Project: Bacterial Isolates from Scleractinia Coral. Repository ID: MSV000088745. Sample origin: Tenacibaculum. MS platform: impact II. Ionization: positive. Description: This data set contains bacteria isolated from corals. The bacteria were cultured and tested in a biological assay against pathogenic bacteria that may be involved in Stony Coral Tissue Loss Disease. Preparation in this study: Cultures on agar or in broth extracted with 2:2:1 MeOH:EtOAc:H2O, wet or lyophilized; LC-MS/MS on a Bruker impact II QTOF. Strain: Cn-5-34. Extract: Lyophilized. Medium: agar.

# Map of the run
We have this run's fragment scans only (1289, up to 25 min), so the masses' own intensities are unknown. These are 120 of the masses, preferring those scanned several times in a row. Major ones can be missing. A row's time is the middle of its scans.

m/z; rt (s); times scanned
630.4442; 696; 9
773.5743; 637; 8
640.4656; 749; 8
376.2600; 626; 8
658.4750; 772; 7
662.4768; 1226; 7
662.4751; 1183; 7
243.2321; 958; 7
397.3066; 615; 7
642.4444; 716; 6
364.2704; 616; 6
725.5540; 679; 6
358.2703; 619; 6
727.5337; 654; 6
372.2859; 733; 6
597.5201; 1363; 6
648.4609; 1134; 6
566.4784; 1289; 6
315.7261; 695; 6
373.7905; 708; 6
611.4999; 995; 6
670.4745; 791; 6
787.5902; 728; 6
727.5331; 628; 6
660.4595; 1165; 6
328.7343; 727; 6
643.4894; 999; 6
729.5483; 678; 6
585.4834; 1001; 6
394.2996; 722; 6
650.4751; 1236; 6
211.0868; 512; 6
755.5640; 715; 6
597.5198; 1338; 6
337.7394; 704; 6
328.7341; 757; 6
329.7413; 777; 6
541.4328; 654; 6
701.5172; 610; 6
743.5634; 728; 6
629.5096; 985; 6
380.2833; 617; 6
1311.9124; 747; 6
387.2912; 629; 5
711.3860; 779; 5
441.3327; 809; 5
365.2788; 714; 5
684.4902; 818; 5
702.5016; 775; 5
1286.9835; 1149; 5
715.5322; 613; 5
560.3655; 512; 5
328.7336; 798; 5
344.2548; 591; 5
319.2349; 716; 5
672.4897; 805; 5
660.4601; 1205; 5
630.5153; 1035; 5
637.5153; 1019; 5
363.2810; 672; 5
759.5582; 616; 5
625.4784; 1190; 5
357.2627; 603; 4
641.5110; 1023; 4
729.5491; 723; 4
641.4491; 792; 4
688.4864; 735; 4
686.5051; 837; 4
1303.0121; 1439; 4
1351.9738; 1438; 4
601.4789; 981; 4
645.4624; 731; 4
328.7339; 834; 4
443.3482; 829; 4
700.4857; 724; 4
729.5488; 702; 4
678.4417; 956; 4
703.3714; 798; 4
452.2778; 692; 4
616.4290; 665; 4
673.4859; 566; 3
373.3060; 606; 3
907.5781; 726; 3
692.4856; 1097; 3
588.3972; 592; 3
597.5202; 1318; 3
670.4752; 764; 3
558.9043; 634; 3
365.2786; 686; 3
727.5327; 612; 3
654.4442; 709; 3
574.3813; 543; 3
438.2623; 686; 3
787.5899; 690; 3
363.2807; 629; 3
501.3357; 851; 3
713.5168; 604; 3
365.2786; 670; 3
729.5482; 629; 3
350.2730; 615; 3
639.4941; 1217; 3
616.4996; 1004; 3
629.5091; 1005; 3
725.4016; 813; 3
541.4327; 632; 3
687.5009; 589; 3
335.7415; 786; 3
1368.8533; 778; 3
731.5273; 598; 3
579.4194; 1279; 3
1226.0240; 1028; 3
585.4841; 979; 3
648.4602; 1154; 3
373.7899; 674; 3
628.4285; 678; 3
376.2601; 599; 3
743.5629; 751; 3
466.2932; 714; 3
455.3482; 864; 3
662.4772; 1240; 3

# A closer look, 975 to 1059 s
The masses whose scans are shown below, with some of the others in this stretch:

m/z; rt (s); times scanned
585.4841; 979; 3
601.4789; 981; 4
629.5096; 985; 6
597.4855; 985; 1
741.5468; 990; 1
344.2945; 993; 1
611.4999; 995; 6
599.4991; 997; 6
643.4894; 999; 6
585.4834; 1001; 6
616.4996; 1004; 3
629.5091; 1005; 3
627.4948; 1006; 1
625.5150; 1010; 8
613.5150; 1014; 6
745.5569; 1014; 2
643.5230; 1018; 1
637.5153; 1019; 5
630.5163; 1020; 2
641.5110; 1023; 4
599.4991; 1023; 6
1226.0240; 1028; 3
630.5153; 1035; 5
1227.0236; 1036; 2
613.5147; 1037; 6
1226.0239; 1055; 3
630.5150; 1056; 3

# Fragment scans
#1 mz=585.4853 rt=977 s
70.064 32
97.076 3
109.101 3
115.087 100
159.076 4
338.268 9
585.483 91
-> Best ion formula, uncertain: C33H65N2O6+. Confidence 0.73. Class: Carboxylic acids and derivatives.
Peak formulas, by exact mass:
  70.064 C4H8N+
  115.087 C5H11N2O+
  159.076 C6H11N2O3+
  338.268 C20H36NO3+
  585.483 C33H65N2O6+ precursor

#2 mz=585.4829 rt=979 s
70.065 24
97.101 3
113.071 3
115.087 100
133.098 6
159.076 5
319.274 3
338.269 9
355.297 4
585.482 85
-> Best ion formula, uncertain: C33H65N2O6+. Confidence 0.73. Class: Carboxylic acids and derivatives.
Peak formulas, by exact mass:
  70.065 C4H8N+
  115.087 C5H11N2O+
  133.098 C5H13N2O2+
  159.076 C6H11N2O3+
  338.269 C20H36NO3+
  585.482 C33H65N2O6+ precursor

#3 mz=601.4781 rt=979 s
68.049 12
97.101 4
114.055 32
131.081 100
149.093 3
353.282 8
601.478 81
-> Formula candidates: C33H65N2O7+ 0.51. If C33H65N2O7+: peaks explained: 353.282 C20H37N2O3+, 131.081 C5H11N2O2+, 114.055 C5H8NO2+, 68.049 C4H6N+.

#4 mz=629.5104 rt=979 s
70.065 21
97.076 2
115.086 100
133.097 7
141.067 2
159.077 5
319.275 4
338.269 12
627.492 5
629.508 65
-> Formula candidates: C35H69N2O7+ 0.48. Small ions: 115.086 C5H11N2O+, 70.065 C4H8N+.

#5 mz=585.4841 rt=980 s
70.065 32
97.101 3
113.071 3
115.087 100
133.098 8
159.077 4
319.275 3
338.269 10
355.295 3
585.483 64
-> Best ion formula, uncertain: C33H65N2O6+. Confidence 0.73. Class: Carboxylic acids and derivatives.
Peak formulas, by exact mass:
  70.065 C4H8N+
  115.087 C5H11N2O+
  133.098 C5H13N2O2+
  159.077 C6H11N2O3+
  338.269 C20H36NO3+
  585.483 C33H65N2O6+ precursor

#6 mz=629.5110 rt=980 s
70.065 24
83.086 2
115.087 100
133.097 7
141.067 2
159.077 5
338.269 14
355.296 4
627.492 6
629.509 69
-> Formula candidates: C35H69N2O7+ 0.33. Small ions: 115.087 C5H11N2O+, 70.065 C4H8N+.

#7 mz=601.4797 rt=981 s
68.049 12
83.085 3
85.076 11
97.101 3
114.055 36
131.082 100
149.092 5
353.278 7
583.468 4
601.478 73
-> Formula candidates: C33H65N2O7+ 0.69. Top candidate: [M+H]+ of C33H64N2O7. If C33H65N2O7+: assigned product ions: 583.468 C33H63N2O6+, 353.278 C20H37N2O3+, 149.092 C5H13N2O3+, 131.082 C5H11N2O2+, 114.055 C5H8NO2+, 85.076 C4H9N2+, 68.049 C4H6N+.

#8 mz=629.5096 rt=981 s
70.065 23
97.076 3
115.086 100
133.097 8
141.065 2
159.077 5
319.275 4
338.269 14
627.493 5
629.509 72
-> Composition C35H69N2O7+; not identified further. This ion alone may not settle the call. Confidence 0.91.
Peak formulas, by exact mass:
  70.065 C4H8N+
  115.086 C5H11N2O+
  133.097 C5H13N2O2+
  159.077 C6H11N2O3+
  319.275 C20H35N2O+
  338.269 C20H36NO3+
  629.509 C35H69N2O7+ precursor

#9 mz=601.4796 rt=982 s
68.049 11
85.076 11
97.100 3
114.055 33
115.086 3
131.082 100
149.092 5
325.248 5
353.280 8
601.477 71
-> Formula candidates: C33H65N2O7+ 0.31. Small ions: 149.092 C5H13N2O3+, 114.055 C5H8NO2+, 85.076 C4H9N2+, 68.049 C4H6N+.

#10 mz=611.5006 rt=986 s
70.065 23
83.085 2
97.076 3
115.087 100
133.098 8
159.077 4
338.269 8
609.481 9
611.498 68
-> Likely formula C35H66N2O6 ([M+H]+, ion C35H67N2O6+). Confidence 0.89.
Peak formulas, by exact mass:
  70.065 C4H8N+
  115.087 C5H11N2O+
  133.098 C5H13N2O2+
  338.269 C20H36NO3+
  611.498 C35H67N2O6+ precursor

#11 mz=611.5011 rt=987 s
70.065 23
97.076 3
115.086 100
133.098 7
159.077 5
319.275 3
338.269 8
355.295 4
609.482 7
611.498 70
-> Likely formula C35H66N2O6 ([M+H]+, ion C35H67N2O6+). Confidence 0.89. Class: Carboxylic acids and derivatives.
Peak formulas, by exact mass:
  70.065 C4H8N+
  115.086 C5H11N2O+
  133.098 C5H13N2O2+
  159.077 C6H11N2O3+
  338.269 C20H36NO3+
  355.295 C20H39N2O3+
  611.498 C35H67N2O6+ precursor

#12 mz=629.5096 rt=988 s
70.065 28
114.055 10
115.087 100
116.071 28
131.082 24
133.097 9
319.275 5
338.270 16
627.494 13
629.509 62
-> Best ion formula, uncertain: C35H69N2O7+. Confidence 0.51.
Peak formulas, by exact mass:
  70.065 C4H8N+
  114.055 C5H8NO2+
  115.087 C5H11N2O+
  116.071 C5H10NO2+
  131.082 C5H11N2O2+
  133.097 C5H13N2O2+
  319.275 C20H35N2O+
  338.270 C20H36NO3+
  629.509 C35H69N2O7+ precursor

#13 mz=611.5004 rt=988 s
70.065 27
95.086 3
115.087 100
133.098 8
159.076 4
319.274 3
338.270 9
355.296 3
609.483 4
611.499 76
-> Likely formula C35H66N2O6 ([M+H]+, ion C35H67N2O6+). Confidence 0.89. Class: Carboxylic acids and derivatives.
Peak formulas, by exact mass:
  70.065 C4H8N+
  115.087 C5H11N2O+
  133.098 C5H13N2O2+
  159.076 C6H11N2O3+
  338.270 C20H36NO3+
  611.499 C35H67N2O6+ precursor

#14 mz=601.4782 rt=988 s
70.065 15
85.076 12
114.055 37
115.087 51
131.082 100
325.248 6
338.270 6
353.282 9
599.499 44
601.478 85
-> Small ions: 115.087 C5H11N2O+, 114.055 C5H8NO2+, 85.076 C4H9N2+, 70.065 C4H8N+.

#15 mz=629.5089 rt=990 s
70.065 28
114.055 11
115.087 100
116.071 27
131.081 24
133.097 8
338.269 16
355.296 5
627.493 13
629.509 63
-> Best ion formula, uncertain: C35H69N2O7+. Confidence 0.51.
Peak formulas, by exact mass:
  70.065 C4H8N+
  114.055 C5H8NO2+
  115.087 C5H11N2O+
  116.071 C5H10NO2+
  131.081 C5H11N2O2+
  133.097 C5H13N2O2+
  338.269 C20H36NO3+
  355.296 C20H39N2O3+
  629.509 C35H69N2O7+ precursor

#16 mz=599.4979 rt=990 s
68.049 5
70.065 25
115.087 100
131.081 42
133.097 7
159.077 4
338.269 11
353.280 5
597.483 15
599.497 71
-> Likely formula C34H66N2O6 ([M+H]+, ion C34H67N2O6+). A better scan would help confirm this. Confidence 0.83.
Peak formulas, by exact mass:
  68.049 C4H6N+
  70.065 C4H8N+
  115.087 C5H11N2O+
  131.081 C5H11N2O2+
  133.097 C5H13N2O2+
  159.077 C6H11N2O3+
  338.269 C20H36NO3+
  353.280 C20H37N2O3+
  599.497 C34H67N2O6+ precursor

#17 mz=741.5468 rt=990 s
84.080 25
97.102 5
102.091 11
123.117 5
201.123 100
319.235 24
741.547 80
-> Small ions: 123.117 C9H15+, 84.080 C5H10N+.

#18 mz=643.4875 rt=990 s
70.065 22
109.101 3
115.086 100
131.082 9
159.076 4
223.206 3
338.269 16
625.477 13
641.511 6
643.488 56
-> Formula candidates: C35H67N2O8+ 0.56. Top candidate: [M+H]+ of C35H66N2O8. If C35H67N2O8+: peaks explained: 625.477 C35H65N2O7+, 338.269 C20H36NO3+, 131.082 C5H11N2O2+, 115.086 C5H11N2O+, 70.065 C4H8N+. Losses from the precursor: H2O to 625.477.

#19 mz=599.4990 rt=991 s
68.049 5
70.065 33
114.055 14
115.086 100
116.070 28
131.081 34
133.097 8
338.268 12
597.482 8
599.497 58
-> Likely formula C34H66N2O6 ([M+H]+, ion C34H67N2O6+). Confidence 0.83. Class: Carboxylic acids and derivatives. A better scan would help confirm this.
Peak formulas, by exact mass:
  68.049 C4H6N+
  70.065 C4H8N+
  114.055 C5H8NO2+
  115.086 C5H11N2O+
  116.070 C5H10NO2+
  131.081 C5H11N2O2+
  133.097 C5H13N2O2+
  338.268 C20H36NO3+
  599.497 C34H67N2O6+ precursor

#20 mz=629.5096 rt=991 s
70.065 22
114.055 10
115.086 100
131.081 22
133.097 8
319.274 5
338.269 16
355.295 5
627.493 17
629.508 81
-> Best ion formula, uncertain: C35H69N2O7+. This ion alone may not settle the call. Confidence 0.85.
Peak formulas, by exact mass:
  70.065 C4H8N+
  114.055 C5H8NO2+
  115.086 C5H11N2O+
  131.081 C5H11N2O2+
  133.097 C5H13N2O2+
  319.274 C20H35N2O+
  338.269 C20H36NO3+
  355.295 C20H39N2O3+
  629.508 C35H69N2O7+ precursor

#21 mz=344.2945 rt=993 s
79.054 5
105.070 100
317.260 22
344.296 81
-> Composition C23H38NO+; not identified further. Confidence 0.98.
Peak formulas, by exact mass:
  79.054 C6H7+
  105.070 C8H9+
  344.296 C23H38NO+ precursor

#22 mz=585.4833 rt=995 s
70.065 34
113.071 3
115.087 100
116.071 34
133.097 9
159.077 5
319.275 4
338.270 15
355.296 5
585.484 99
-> Best ion formula, uncertain: C33H65N2O6+. Confidence 0.73. Class: Carboxylic acids and derivatives.
Peak formulas, by exact mass:
  70.065 C4H8N+
  115.087 C5H11N2O+
  116.071 C5H10NO2+
  133.097 C5H13N2O2+
  159.077 C6H11N2O3+
  319.275 C20H35N2O+
  338.270 C20H36NO3+
  355.296 C20H39N2O3+
  585.484 C33H65N2O6+ precursor

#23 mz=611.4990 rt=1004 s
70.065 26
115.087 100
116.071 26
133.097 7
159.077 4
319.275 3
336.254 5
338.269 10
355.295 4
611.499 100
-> Likely formula C35H66N2O6 ([M+H]+, ion C35H67N2O6+). Confidence 0.88. Class: Carboxylic acids and derivatives.
Peak formulas, by exact mass:
  70.065 C4H8N+
  115.087 C5H11N2O+
  116.071 C5H10NO2+
  133.097 C5H13N2O2+
  159.077 C6H11N2O3+
  336.254 C20H34NO3+
  338.269 C20H36NO3+
  611.499 C35H67N2O6+ precursor

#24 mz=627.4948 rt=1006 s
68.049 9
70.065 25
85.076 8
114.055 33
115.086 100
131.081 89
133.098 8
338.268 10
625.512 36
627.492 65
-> Small ions: 131.081 C5H11N2O2+, 115.086 C5H11N2O+, 114.055 C5H8NO2+, 85.076 C4H9N2+, 70.065 C4H8N+, 68.049 C4H6N+.

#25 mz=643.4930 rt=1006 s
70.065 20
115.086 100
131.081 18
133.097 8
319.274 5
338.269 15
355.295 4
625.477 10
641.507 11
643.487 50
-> Small ions: 133.097 C5H13N2O2+, 131.081 C5H11N2O2+, 115.086 C5H11N2O+, 70.065 C4H8N+.

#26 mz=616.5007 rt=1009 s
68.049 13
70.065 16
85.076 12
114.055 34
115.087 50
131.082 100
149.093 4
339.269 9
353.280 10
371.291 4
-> Small ions: 115.087 C5H11N2O+, 114.055 C5H8NO2+, 85.076 C4H9N2+, 70.065 C4H8N+, 68.049 C4H6N+.

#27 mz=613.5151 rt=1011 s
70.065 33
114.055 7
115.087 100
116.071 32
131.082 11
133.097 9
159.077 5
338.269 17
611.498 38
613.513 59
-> Likely formula C35H68N2O6 ([M+H]+, ion C35H69N2O6+). Confidence 0.96. Class: Carboxylic acids and derivatives.
Chance of each structure for C35H68N2O6 [M+H]+:
  17% CC(C)CCCCCCCCCC(O)CC(=O)OC(CCCCCCCCCC(C)C)CC(=O)NC(CCCN)C(=O)O (in silico)
  83% not listed
Peak formulas, by exact mass:
  70.065 C4H8N+
  114.055 C5H8NO2+
  115.087 C5H11N2O+
  116.071 C5H10NO2+
  131.082 C5H11N2O2+
  133.097 C5H13N2O2+
  159.077 C6H11N2O3+
  338.269 C20H36NO3+
  613.513 C35H69N2O6+ precursor

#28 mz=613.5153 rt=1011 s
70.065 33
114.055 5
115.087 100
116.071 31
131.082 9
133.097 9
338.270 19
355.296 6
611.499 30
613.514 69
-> Likely formula C35H68N2O6 ([M+H]+, ion C35H69N2O6+). Confidence 0.97. Class: Carboxylic acids and derivatives.
Chance of each structure for C35H68N2O6 [M+H]+:
  17% CC(C)CCCCCCCCCC(O)CC(=O)OC(CCCCCCCCCC(C)C)CC(=O)NC(CCCN)C(=O)O (in silico)
  83% not listed
Peak formulas, by exact mass:
  70.065 C4H8N+
  114.055 C5H8NO2+
  115.087 C5H11N2O+
  116.071 C5H10NO2+
  131.082 C5H11N2O2+
  133.097 C5H13N2O2+
  338.270 C20H36NO3+
  355.296 C20H39N2O3+
  613.514 C35H69N2O6+ precursor

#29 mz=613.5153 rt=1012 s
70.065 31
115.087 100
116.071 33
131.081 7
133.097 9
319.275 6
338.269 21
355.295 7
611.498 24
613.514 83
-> Likely formula C35H68N2O6 ([M+H]+, ion C35H69N2O6+). Confidence 0.97.
Chance of each structure for C35H68N2O6 [M+H]+:
  17% CC(C)CCCCCCCCCC(O)CC(=O)OC(CCCCCCCCCC(C)C)CC(=O)NC(CCCN)C(=O)O (in silico)
  83% not listed
Peak formulas, by exact mass:
  70.065 C4H8N+
  115.087 C5H11N2O+
  116.071 C5H10NO2+
  131.081 C5H11N2O2+
  133.097 C5H13N2O2+
  319.275 C20H35N2O+
  338.269 C20H36NO3+
  355.295 C20H39N2O3+
  613.514 C35H69N2O6+ precursor

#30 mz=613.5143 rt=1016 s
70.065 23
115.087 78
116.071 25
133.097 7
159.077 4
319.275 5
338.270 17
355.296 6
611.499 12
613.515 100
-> Likely formula C35H68N2O6 ([M+H]+, ion C35H69N2O6+). Confidence 0.98. Class: Carboxylic acids and derivatives.
Chance of each structure for C35H68N2O6 [M+H]+:
  17% CC(C)CCCCCCCCCC(O)CC(=O)OC(CCCCCCCCCC(C)C)CC(=O)NC(CCCN)C(=O)O (in silico)
  83% not listed
Peak formulas, by exact mass:
  70.065 C4H8N+
  115.087 C5H11N2O+
  116.071 C5H10NO2+
  133.097 C5H13N2O2+
  159.077 C6H11N2O3+
  319.275 C20H35N2O+
  338.270 C20H36NO3+
  355.296 C20H39N2O3+
  613.515 C35H69N2O6+ precursor

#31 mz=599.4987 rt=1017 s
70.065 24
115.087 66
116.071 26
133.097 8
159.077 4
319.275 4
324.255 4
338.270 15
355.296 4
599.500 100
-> Likely formula C34H66N2O6 ([M+H]+, ion C34H67N2O6+). Confidence 0.88.
Peak formulas, by exact mass:
  70.065 C4H8N+
  115.087 C5H11N2O+
  116.071 C5H10NO2+
  133.097 C5H13N2O2+
  159.077 C6H11N2O3+
  319.275 C20H35N2O+
  324.255 C19H34NO3+
  338.270 C20H36NO3+
  355.296 C20H39N2O3+
  599.500 C34H67N2O6+ precursor

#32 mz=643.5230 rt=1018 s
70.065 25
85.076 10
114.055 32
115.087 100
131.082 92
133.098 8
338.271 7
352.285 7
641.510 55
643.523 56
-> Formula candidates: C36H71N2O7+ 0.17. Small ions: 115.087 C5H11N2O+, 114.055 C5H8NO2+, 85.076 C4H9N2+, 70.065 C4H8N+.

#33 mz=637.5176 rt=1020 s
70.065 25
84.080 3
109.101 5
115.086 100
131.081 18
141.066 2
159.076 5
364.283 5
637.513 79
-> Formula candidates: C34H73N2O6S+ 0.28. Small ions: 159.076 C6H11N2O3+, 131.081 C5H11N2O2+, 115.086 C5H11N2O+, 70.065 C4H8N+.

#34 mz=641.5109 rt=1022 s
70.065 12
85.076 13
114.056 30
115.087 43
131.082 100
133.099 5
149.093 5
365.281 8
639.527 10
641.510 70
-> Formula candidates: C36H69N2O7+ 0.31. Small ions: 115.087 C5H11N2O+, 114.056 C5H8NO2+, 85.076 C4H9N2+, 70.065 C4H8N+.

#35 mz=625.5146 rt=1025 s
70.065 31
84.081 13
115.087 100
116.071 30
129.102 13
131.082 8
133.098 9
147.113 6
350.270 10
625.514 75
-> Likely formula C36H68N2O6 ([M+H]+, ion C36H69N2O6+). Confidence 0.88.
Peak formulas, by exact mass:
  70.065 C4H8N+
  84.081 C5H10N+
  115.087 C5H11N2O+
  116.071 C5H10NO2+
  129.102 C6H13N2O+
  131.082 C5H11N2O2+
  133.098 C5H13N2O2+
  147.113 C6H15N2O2+
  350.270 C21H36NO3+
  625.514 C36H69N2O6+ precursor

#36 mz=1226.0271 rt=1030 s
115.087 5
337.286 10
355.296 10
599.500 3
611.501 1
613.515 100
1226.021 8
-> Best ion formula, uncertain: C70H137N4O12+. This ion alone may not settle the call. Some main peaks are unassigned, so the spectrum may be mixed.

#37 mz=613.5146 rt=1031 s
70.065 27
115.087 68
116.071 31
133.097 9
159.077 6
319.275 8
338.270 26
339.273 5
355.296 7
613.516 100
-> Likely formula C35H68N2O6 ([M+H]+, ion C35H69N2O6+). Confidence 0.99. Class: Carboxylic acids and derivatives.
Chance of each structure for C35H68N2O6 [M+H]+:
  17% CC(C)CCCCCCCCCC(O)CC(=O)OC(CCCCCCCCCC(C)C)CC(=O)NC(CCCN)C(=O)O (in silico)
  83% not listed
Peak formulas, by exact mass:
  70.065 C4H8N+
  115.087 C5H11N2O+
  116.071 C5H10NO2+
  133.097 C5H13N2O2+
  159.077 C6H11N2O3+
  319.275 C20H35N2O+
  338.270 C20H36NO3+
  355.296 C20H39N2O3+
  613.516 C35H69N2O6+ precursor

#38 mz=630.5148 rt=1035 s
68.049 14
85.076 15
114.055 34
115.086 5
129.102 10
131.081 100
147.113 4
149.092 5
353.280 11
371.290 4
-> Small ions: 131.081 C5H11N2O2+, 115.086 C5H11N2O+, 114.055 C5H8NO2+, 85.076 C4H9N2+, 68.049 C4H6N+.

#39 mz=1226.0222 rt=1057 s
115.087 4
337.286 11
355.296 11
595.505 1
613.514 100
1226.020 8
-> Composition C70H137N4O12+; not identified further. This ion alone may not settle the call. Some main peaks are unassigned, so the spectrum may be mixed.

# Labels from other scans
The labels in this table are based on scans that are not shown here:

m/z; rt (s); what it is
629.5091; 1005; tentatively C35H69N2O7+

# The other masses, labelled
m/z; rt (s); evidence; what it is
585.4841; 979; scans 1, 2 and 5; tentatively C33H65N2O6+
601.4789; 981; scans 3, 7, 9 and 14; not assigned
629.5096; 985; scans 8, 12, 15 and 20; probably C35H69N2O7+
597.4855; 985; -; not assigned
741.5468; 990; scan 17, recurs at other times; not assigned (perhaps background, or a peak's tail)
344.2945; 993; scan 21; C23H38NO+
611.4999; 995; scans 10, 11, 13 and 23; probably C35H66N2O6 [M+H]+
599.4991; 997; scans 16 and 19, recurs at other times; probably C34H66N2O6 [M+H]+ (perhaps background, or a peak's tail)
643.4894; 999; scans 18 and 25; not assigned
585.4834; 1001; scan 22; tentatively C33H65N2O6+
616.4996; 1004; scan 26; not assigned
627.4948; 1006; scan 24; not assigned
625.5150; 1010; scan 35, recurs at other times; probably C36H68N2O6 [M+H]+ (perhaps background, or a peak's tail)
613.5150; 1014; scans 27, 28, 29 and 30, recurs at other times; probably C35H68N2O6 [M+H]+ (perhaps background, or a peak's tail)
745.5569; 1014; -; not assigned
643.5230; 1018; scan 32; not assigned
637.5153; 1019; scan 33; not assigned
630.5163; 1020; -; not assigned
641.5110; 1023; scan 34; not assigned
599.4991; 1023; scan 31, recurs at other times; probably C34H66N2O6 [M+H]+ (perhaps background, or a peak's tail)
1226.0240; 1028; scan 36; tentatively C70H137N4O12+ (the spectrum may be mixed)
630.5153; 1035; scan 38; not assigned
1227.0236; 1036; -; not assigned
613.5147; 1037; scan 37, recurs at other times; probably C35H68N2O6 [M+H]+ (perhaps background, or a peak's tail)
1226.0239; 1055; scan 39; probably C70H137N4O12+ (the spectrum may be mixed)
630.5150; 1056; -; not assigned